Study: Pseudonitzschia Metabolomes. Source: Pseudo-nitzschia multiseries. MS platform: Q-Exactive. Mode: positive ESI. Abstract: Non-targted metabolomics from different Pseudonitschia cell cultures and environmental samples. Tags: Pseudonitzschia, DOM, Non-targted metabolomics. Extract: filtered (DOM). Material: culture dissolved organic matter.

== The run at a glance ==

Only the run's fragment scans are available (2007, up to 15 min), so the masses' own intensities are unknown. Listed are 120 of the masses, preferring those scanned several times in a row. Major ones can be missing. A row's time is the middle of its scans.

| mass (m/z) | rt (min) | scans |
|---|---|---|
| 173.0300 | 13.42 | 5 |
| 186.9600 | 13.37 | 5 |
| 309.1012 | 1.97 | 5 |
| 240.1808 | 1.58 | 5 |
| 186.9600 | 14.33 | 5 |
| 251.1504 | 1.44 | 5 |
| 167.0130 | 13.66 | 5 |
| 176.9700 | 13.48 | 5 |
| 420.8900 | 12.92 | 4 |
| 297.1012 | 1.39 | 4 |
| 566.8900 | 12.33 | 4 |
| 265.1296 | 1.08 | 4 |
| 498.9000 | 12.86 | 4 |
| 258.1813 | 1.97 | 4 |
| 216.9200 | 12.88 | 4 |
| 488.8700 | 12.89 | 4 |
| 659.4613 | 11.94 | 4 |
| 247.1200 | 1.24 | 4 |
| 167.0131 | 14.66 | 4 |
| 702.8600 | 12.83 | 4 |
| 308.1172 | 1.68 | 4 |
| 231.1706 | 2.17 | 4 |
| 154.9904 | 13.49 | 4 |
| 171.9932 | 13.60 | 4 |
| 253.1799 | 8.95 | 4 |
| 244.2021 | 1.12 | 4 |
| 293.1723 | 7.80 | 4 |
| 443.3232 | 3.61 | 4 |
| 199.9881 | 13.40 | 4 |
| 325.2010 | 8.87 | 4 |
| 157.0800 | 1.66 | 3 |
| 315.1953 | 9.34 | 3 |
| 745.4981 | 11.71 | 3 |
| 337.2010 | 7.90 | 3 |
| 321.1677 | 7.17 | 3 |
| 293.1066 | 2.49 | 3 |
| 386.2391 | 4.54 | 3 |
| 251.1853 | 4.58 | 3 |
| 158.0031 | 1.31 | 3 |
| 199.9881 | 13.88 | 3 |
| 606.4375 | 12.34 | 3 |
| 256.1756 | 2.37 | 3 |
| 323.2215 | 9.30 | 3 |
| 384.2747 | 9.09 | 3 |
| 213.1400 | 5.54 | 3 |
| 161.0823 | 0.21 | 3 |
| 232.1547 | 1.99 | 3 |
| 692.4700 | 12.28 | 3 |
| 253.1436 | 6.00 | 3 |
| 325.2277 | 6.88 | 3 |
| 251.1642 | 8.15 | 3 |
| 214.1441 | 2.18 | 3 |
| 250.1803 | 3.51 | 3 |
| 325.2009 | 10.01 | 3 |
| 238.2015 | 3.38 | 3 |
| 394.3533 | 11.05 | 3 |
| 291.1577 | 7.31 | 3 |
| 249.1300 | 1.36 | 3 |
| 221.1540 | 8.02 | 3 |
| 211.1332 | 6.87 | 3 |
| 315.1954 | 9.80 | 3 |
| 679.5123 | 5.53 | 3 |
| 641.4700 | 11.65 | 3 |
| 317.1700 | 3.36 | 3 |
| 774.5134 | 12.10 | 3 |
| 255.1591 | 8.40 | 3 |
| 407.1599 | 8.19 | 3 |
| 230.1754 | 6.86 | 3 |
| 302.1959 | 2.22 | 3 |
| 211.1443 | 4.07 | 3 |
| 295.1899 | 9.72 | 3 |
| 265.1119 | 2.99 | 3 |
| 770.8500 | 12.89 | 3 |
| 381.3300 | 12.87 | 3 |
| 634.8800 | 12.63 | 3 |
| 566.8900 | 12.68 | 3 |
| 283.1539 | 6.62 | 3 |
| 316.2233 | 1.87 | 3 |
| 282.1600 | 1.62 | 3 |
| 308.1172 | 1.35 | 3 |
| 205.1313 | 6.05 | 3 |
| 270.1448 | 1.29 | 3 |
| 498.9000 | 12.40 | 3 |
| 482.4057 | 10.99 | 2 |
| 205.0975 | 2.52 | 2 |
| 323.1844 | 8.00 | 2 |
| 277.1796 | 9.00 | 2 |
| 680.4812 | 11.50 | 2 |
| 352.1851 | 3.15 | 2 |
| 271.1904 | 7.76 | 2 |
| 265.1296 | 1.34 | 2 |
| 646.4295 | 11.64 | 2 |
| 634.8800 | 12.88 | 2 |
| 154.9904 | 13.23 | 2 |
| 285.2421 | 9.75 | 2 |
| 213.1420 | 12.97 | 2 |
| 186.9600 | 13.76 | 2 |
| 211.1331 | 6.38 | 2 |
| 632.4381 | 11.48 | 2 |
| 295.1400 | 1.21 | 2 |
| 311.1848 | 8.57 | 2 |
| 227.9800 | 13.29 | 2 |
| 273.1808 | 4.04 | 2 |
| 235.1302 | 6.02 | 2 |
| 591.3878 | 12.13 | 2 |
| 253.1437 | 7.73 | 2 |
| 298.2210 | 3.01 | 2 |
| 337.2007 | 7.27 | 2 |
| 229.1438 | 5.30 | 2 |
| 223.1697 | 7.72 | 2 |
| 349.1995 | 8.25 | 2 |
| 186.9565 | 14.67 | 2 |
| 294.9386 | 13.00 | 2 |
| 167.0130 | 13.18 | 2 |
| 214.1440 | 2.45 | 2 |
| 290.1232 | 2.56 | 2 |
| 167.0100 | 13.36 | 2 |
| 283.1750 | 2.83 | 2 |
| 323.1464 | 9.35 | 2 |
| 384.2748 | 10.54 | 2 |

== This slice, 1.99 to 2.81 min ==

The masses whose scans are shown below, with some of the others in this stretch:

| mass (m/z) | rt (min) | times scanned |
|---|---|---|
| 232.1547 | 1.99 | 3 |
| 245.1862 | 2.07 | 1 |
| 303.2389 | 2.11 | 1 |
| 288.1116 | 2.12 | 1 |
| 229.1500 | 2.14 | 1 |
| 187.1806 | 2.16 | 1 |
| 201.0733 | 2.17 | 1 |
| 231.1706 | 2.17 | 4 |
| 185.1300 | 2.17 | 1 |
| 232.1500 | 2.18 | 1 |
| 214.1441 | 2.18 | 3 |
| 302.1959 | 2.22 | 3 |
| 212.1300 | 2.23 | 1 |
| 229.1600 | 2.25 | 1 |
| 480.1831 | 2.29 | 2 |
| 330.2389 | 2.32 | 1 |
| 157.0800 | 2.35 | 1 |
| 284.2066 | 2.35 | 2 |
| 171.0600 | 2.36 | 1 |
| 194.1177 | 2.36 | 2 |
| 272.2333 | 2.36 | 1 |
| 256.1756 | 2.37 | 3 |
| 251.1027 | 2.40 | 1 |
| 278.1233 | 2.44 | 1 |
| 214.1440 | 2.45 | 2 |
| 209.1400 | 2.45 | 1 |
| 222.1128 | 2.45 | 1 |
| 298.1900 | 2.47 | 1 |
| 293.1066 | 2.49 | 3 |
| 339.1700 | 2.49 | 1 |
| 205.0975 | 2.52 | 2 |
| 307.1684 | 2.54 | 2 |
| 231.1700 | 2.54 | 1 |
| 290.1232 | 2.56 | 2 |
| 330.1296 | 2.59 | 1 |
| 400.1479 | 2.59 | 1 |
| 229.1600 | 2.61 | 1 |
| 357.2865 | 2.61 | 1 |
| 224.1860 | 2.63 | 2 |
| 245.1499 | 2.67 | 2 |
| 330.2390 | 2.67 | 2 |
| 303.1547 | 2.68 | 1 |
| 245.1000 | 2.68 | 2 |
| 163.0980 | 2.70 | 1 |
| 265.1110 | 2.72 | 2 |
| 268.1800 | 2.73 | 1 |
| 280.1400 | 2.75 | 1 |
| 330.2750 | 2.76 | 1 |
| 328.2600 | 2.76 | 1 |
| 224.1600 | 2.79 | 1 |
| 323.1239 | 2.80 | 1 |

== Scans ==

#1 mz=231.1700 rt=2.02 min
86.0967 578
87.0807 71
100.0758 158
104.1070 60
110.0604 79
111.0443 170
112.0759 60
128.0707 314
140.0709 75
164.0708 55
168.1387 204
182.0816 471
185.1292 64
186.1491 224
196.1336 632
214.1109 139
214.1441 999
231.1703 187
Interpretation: Ion C11H23N2O3+, likely [M+H]+ of C11H22N2O3; structure open.
Peak formulas, by exact mass:
- m/z 231.1703 precursor
- m/z 214.1441 C11H20NO3+
- m/z 196.1336 C11H18NO2+
- m/z 186.1491 C10H20NO2+
- m/z 185.1292 C9H17N2O2+
- m/z 168.1387 C10H18NO+
- m/z 128.0707 C6H10NO2+
- m/z 112.0759 C6H10NO+
- m/z 111.0443 C6H7O2+
- m/z 110.0604 C6H8NO+
- m/z 104.1070 C5H14NO+
- m/z 100.0758 C5H10NO+
- m/z 87.0807 C5H11O+
- m/z 86.0967 C5H12N+
Candidates for C11H22N2O3 [M+H]+, with the chance of each:
- NC(=O)CCCCC(=O)NCCCCCO (in silico) (14%)
- not listed (86%)

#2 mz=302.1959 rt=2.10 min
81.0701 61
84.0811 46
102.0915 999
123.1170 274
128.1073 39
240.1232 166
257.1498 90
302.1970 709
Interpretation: Ion C15H28NO5+, likely [M+H]+ of C15H27NO5; structure open.
Peak formulas, by exact mass:
- m/z 302.1970 precursor
- m/z 240.1232 C12H18NO4+
- m/z 123.1170 C9H15+
- m/z 102.0915 C5H12NO+
- m/z 84.0811 C5H10N+
- m/z 81.0701 C6H9+
Candidates for C15H27NO5 [M+H]+, with the chance of each:
- CC1(C)CC(OC(=O)CCC(=O)O)CC(C)(C)N1CCO (47%)
- CC(O)N1C(C)(C)CC(OC(=O)CCC(=O)O)CC1(C)C (3%)
- not listed (50%)

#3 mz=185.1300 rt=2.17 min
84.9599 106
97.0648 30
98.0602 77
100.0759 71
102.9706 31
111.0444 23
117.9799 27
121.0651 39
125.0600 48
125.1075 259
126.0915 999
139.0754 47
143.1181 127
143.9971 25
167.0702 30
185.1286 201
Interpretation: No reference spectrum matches. No formula scored well. Low-mass fragments fit 143.1181 C7H15N2O+, 126.0915 C7H12NO+, 125.1075 C7H13N2+, 100.0759 C5H10NO+, 98.0602 C5H8NO+.

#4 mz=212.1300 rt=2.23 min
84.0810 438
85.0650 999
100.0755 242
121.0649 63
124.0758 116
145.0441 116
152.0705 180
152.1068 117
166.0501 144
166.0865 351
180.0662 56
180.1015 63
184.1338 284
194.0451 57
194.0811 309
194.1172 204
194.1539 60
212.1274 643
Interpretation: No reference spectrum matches. No formula scored well. Low-mass fragments fit 124.0758 C7H10NO+, 121.0649 C8H9O+, 85.0650 C5H9O+, 84.0810 C5H10N+. Possible markers: 84.0810 (lysine or pipecolate immonium).

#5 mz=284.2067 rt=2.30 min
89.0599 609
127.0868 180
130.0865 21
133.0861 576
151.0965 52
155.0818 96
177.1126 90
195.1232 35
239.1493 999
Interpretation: Tentatively 3,6,9,12,15-Pentaoxaheptadecan-1-ol, CCOCCOCCOCCOCCOCCO (C12H26O6, [M+NH4]+).
Peak formulas, by exact mass:
- m/z 239.1493 C10H23O6+
- m/z 151.0965 C6H15O4+
- m/z 133.0861 C6H13O3+
- m/z 89.0599 C4H9O2+
Candidates for C12H26O6 [M+NH4]+, with the chance of each:
- 3,6,9,12,15-Pentaoxaheptadecan-1-ol, CCOCCOCCOCCOCCOCCO (54%)
- not listed (46%)

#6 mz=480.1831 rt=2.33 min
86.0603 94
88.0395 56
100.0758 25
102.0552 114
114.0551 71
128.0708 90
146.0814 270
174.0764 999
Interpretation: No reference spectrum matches. Tentative formulas, best first: C18H30N3O12+ 0.83. Top candidate: [M+H]+ of C18H29N3O12. If C18H30N3O12+: fragment formulas: 174.0764 C7H12NO4+, 146.0814 C6H12NO3+, 128.0708 C6H10NO2+, 114.0551 C5H8NO2+, 102.0552 C4H8NO2+, 88.0395 C3H6NO2+, 86.0603 C4H8NO+.

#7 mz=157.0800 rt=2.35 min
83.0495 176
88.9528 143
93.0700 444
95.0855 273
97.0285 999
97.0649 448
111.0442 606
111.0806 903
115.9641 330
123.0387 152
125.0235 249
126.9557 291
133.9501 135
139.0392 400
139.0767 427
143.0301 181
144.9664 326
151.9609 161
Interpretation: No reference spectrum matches. No formula scored well. Low-mass fragments fit 95.0855 C7H11+, 93.0700 C7H9+.

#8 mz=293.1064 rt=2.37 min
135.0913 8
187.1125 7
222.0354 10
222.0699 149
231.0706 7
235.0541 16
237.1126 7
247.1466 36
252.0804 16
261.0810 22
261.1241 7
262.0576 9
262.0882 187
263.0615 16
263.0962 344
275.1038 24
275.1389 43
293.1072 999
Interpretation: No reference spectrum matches. Tentative formulas, best first: C13H17N4O2S+ 0.10. Losses from the precursor: CH2O to 263.0962.

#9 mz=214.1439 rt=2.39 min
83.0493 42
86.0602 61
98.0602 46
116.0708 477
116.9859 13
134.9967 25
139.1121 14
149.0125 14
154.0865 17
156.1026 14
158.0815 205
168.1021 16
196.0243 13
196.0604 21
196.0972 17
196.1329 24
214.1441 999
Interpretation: The ion is C11H20NO3+.
Peak formulas, by exact mass:
- m/z 214.1441 precursor
- m/z 196.1329 C11H18NO2+
- m/z 158.0815 C7H12NO3+
- m/z 116.0708 C5H10NO2+
- m/z 98.0602 C5H8NO+
- m/z 86.0602 C4H8NO+
- m/z 83.0493 C5H7O+

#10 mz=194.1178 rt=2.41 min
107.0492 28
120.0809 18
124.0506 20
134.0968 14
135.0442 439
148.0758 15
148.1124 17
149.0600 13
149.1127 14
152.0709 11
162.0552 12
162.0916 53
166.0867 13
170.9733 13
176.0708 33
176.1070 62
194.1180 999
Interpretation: Ion C11H16NO2+, likely [M+H]+ of C11H15NO2; structure open.
Peak formulas, by exact mass:
- m/z 194.1180 precursor
- m/z 176.1070 C11H14NO+
- m/z 162.0916 C10H12NO+
- m/z 135.0442 C8H7O2+
- m/z 120.0809 C8H10N+
- m/z 107.0492 C7H7O+
Candidates for C11H15NO2 [M+H]+, with the chance of each:
- 2-phenyl-2-(propylamino)acetic acid, CCCNC(C(=O)O)c1ccccc1 (14%)
- 2-phenyl-2-(trimethylazaniumyl)acetate, C[N+](C)(C)C(C(=O)[O-])c1ccccc1 (7%)
- not listed (79%)

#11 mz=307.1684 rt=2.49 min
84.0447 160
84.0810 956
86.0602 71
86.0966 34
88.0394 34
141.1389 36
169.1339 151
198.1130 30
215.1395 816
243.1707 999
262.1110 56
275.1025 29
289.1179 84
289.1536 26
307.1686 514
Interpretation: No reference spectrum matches. Tentative formulas, best first: C13H27N2O4S+ 0.81. Top candidate: [M+H]+ of C13H26N2O4S. If C13H27N2O4S+: fragments: 262.1110 C11H20NO4S+, 243.1707 C12H23N2O3+, 215.1395 C10H19N2O3+, 169.1339 C9H17N2O+, 86.0602 C4H8NO+, 84.0810 C5H10N+, 84.0447 C4H6NO+.

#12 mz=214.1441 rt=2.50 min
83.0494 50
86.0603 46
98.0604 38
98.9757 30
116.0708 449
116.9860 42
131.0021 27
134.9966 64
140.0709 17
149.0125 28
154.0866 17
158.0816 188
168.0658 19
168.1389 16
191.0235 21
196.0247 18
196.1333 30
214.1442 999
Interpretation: The ion is C11H20NO3+.
Peak formulas, by exact mass:
- m/z 214.1442 precursor
- m/z 196.1333 C11H18NO2+
- m/z 158.0816 C7H12NO3+
- m/z 116.0708 C5H10NO2+
- m/z 98.0604 C5H8NO+
- m/z 86.0603 C4H8NO+
- m/z 83.0494 C5H7O+

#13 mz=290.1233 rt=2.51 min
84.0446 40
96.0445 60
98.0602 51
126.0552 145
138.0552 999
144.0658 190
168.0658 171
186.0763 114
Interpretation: The ion is C12H20NO7+.
Peak formulas, by exact mass:
- m/z 186.0763 C8H12NO4+
- m/z 168.0658 C8H10NO3+
- m/z 144.0658 C6H10NO3+
- m/z 138.0552 C7H8NO2+
- m/z 126.0552 C6H8NO2+
- m/z 98.0602 C5H8NO+
- m/z 96.0445 C5H6NO+
- m/z 84.0446 C4H6NO+

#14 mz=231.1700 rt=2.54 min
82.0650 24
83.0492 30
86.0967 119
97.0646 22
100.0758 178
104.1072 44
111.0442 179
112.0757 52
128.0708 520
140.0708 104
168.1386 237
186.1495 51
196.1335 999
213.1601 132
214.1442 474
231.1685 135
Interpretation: Ion C11H23N2O3+, likely [M+H]+ of C11H22N2O3; structure open.
Peak formulas, by exact mass:
- m/z 231.1685 precursor
- m/z 214.1442 C11H20NO3+
- m/z 213.1601 C11H21N2O2+
- m/z 196.1335 C11H18NO2+
- m/z 186.1495 C10H20NO2+
- m/z 168.1386 C10H18NO+
- m/z 128.0708 C6H10NO2+
- m/z 112.0757 C6H10NO+
- m/z 111.0442 C6H7O2+
- m/z 104.1072 C5H14NO+
- m/z 100.0758 C5H10NO+
- m/z 86.0967 C5H12N+
Candidates for C11H22N2O3 [M+H]+, with the chance of each:
- NC(=O)CCCCC(=O)NCCCCCO (in silico) (14%)
- not listed (86%)

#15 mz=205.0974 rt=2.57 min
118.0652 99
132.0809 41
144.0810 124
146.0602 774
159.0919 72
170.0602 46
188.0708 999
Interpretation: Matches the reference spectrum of Tryptophan. Formula C11H12N2O2, ion [M+H]+, structure c1(CC(N)C(=O)O)c[nH]c2ccccc12. The spectrum does not separate it from O=C(O)CNCc1c[nH]c2ccccc12.
Peak formulas, by exact mass:
- m/z 188.0708 C11H10NO2+
- m/z 170.0602 C11H8NO+
- m/z 159.0919 C10H11N2+
- m/z 146.0602 C9H8NO+
- m/z 144.0810 C10H10N+
- m/z 132.0809 C9H10N+
- m/z 118.0652 C8H8N+

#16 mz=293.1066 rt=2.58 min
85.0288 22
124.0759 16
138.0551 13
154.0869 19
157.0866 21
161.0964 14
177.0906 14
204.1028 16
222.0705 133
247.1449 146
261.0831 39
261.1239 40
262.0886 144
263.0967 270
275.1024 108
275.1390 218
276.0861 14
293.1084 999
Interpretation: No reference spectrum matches. No formula scored well. Losses from the precursor: CH2O to 263.0967. Low-mass fragments fit 157.0866 C8H13O3+, 154.0869 C8H12NO2+, 124.0759 C7H10NO+, 85.0288 C4H5O2+.

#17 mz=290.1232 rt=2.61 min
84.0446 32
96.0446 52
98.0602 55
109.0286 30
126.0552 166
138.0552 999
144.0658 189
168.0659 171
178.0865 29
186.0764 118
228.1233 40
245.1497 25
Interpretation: The ion is C12H20NO7+. Class: Organooxygen compounds.
Peak formulas, by exact mass:
- m/z 228.1233 C11H18NO4+
- m/z 186.0764 C8H12NO4+
- m/z 168.0659 C8H10NO3+
- m/z 144.0658 C6H10NO3+
- m/z 138.0552 C7H8NO2+
- m/z 126.0552 C6H8NO2+
- m/z 98.0602 C5H8NO+
- m/z 96.0446 C5H6NO+

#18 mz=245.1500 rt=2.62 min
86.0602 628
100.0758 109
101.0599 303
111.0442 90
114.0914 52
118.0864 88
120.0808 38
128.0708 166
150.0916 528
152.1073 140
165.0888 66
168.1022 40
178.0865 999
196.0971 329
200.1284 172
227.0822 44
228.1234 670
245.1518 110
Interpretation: The ion is C11H21N2O4+.
Peak formulas, by exact mass:
- m/z 245.1518 precursor
- m/z 228.1234 C11H18NO4+
- m/z 200.1284 C10H18NO3+
- m/z 196.0971 C10H14NO3+
- m/z 178.0865 C10H12NO2+
- m/z 152.1073 C9H14NO+
- m/z 150.0916 C9H12NO+
- m/z 128.0708 C6H10NO2+
- m/z 118.0864 C5H12NO2+
- m/z 114.0914 C6H12NO+
- m/z 111.0442 C6H7O2+
- m/z 101.0599 C5H9O2+
- m/z 100.0758 C5H10NO+
- m/z 86.0602 C4H8NO+

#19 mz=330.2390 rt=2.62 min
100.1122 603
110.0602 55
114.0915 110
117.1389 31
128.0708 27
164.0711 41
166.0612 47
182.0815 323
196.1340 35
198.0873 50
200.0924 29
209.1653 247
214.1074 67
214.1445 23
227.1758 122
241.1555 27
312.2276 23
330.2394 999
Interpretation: Ion C16H32N3O4+, likely [M+H]+ of C16H31N3O4; structure open.
Peak formulas, by exact mass:
- m/z 330.2394 precursor
- m/z 241.1555 C12H21N2O3+
- m/z 227.1758 C12H23N2O2+
- m/z 214.1074 C10H16NO4+
- m/z 209.1653 C12H21N2O+
- m/z 200.0924 C9H14NO4+
- m/z 196.1340 C11H18NO2+
- m/z 166.0612 C7H8N3O2+
- m/z 164.0711 C9H10NO2+
- m/z 128.0708 C6H10NO2+
- m/z 117.1389 C6H17N2+
- m/z 114.0915 C6H12NO+
- m/z 110.0602 C6H8NO+
- m/z 100.1122 C6H14N+

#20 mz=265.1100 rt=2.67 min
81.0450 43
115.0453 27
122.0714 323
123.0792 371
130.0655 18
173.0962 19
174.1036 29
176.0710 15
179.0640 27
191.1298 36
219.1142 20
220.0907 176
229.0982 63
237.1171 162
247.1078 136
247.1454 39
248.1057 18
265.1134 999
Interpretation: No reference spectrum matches. No formula scored well. Low-mass fragments fit 122.0714 C6H8N3+, 81.0450 C4H5N2+.

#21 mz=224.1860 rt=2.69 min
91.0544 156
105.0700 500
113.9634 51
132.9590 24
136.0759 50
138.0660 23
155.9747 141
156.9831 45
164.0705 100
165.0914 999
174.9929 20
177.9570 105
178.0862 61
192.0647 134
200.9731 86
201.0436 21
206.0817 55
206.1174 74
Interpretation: Tentative composition C10H26NO4+. This spectrum alone may not be enough to confirm it.

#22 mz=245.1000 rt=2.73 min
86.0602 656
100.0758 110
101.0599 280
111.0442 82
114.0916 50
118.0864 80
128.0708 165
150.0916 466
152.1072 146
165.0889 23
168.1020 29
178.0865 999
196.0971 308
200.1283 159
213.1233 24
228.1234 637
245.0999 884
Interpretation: The ion is C9H18NaO6+. This ion alone may not settle the call. Some main peaks are unassigned, so the spectrum may be mixed.

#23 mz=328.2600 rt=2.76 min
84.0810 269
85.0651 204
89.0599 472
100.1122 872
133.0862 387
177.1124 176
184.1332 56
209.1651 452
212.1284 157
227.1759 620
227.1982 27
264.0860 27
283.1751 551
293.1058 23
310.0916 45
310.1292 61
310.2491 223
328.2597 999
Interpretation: Ion C17H34N3O3+, likely [M+H]+ of C17H33N3O3; structure open.
Peak formulas, by exact mass:
- m/z 328.2597 precursor
- m/z 310.2491 C17H32N3O2+
- m/z 227.1759 C12H23N2O2+
- m/z 212.1284 C11H18NO3+
- m/z 209.1651 C12H21N2O+
- m/z 184.1332 C10H18NO2+
- m/z 100.1122 C6H14N+
- m/z 85.0651 C5H9O+
- m/z 84.0810 C5H10N+

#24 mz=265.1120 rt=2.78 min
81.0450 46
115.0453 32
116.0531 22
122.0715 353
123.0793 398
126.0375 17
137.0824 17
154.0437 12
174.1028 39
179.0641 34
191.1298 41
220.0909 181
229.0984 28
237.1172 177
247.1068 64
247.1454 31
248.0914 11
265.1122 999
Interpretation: The ion is C12H17N4OS+.
Peak formulas, by exact mass:
- m/z 265.1122 precursor
- m/z 237.1172 C11H17N4S+
- m/z 220.0909 C11H14N3S+
- m/z 191.1298 C10H15N4+
- m/z 179.0641 C9H11N2S+
- m/z 174.1028 C10H12N3+
- m/z 137.0824 C6H9N4+
- m/z 126.0375 C6H8NS+
- m/z 123.0793 C6H9N3+•
- m/z 122.0715 C6H8N3+
- m/z 116.0531 C5H10NS+
- m/z 81.0450 C4H5N2+

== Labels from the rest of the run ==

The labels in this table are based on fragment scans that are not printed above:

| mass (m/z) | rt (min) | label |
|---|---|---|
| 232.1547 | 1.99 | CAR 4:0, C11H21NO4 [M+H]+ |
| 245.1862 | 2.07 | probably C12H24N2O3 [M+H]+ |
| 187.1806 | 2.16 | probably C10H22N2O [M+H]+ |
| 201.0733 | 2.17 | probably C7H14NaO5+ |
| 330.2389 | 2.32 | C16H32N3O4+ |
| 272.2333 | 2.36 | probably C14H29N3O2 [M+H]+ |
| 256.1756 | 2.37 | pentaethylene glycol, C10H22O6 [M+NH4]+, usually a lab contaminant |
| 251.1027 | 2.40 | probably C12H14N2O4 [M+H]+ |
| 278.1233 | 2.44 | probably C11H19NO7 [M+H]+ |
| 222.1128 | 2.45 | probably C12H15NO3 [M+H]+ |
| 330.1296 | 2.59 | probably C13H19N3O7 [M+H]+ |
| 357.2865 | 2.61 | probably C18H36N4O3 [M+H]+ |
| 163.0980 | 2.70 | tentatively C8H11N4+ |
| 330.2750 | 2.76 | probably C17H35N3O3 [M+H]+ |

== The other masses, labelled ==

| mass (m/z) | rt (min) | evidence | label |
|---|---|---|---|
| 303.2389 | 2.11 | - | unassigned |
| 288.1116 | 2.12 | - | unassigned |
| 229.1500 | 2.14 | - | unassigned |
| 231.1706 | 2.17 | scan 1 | probably C11H22N2O3 [M+H]+ |
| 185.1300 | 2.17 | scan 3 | unassigned |
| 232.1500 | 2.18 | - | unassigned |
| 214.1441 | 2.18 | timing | probably [M+H-NH3]+ of the molecule that gives 231.1706 (C11H22N2O3) |
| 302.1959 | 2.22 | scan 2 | probably C15H27NO5 [M+H]+ |
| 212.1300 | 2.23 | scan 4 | unassigned |
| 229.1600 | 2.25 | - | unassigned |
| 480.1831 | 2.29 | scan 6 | unassigned |
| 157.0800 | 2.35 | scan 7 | unassigned |
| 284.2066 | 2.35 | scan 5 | tentatively 3,6,9,12,15-Pentaoxaheptadecan-1-ol, C12H26O6 [M+NH4]+, usually a lab contaminant |
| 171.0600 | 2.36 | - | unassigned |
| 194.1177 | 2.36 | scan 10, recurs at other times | probably C11H15NO2 [M+H]+ (perhaps background, or a peak's tail) |
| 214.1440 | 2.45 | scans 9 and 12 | C11H20NO3+ |
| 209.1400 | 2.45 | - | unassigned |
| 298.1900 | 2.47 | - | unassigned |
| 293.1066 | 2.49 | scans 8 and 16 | unassigned |
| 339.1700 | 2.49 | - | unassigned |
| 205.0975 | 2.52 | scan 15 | putatively Tryptophan or an isomer, C11H12N2O2 [M+H]+ |
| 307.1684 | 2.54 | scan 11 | unassigned |
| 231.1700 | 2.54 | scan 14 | probably C11H22N2O3 [M+H]+ |
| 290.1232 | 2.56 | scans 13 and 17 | C12H20NO7+ |
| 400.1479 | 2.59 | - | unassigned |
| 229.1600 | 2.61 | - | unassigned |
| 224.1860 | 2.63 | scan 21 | tentatively C10H26NO4+ |
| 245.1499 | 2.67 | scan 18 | C11H21N2O4+ |
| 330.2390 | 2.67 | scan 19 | probably C16H31N3O4 [M+H]+ |
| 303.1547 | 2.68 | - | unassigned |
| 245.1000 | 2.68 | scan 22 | probably C9H18NaO6+ (the spectrum may be mixed) |
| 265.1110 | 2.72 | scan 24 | C12H17N4OS+ |
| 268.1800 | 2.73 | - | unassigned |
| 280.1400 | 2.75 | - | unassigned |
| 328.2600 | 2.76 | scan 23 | probably C17H33N3O3 [M+H]+ |
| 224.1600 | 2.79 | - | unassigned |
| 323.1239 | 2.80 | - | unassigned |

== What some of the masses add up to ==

- At 2.17 min, 2 masses probably come from one molecule, C11H22N2O3: 231.1706 [M+H]+ and 214.1441 [M+H-NH3]+.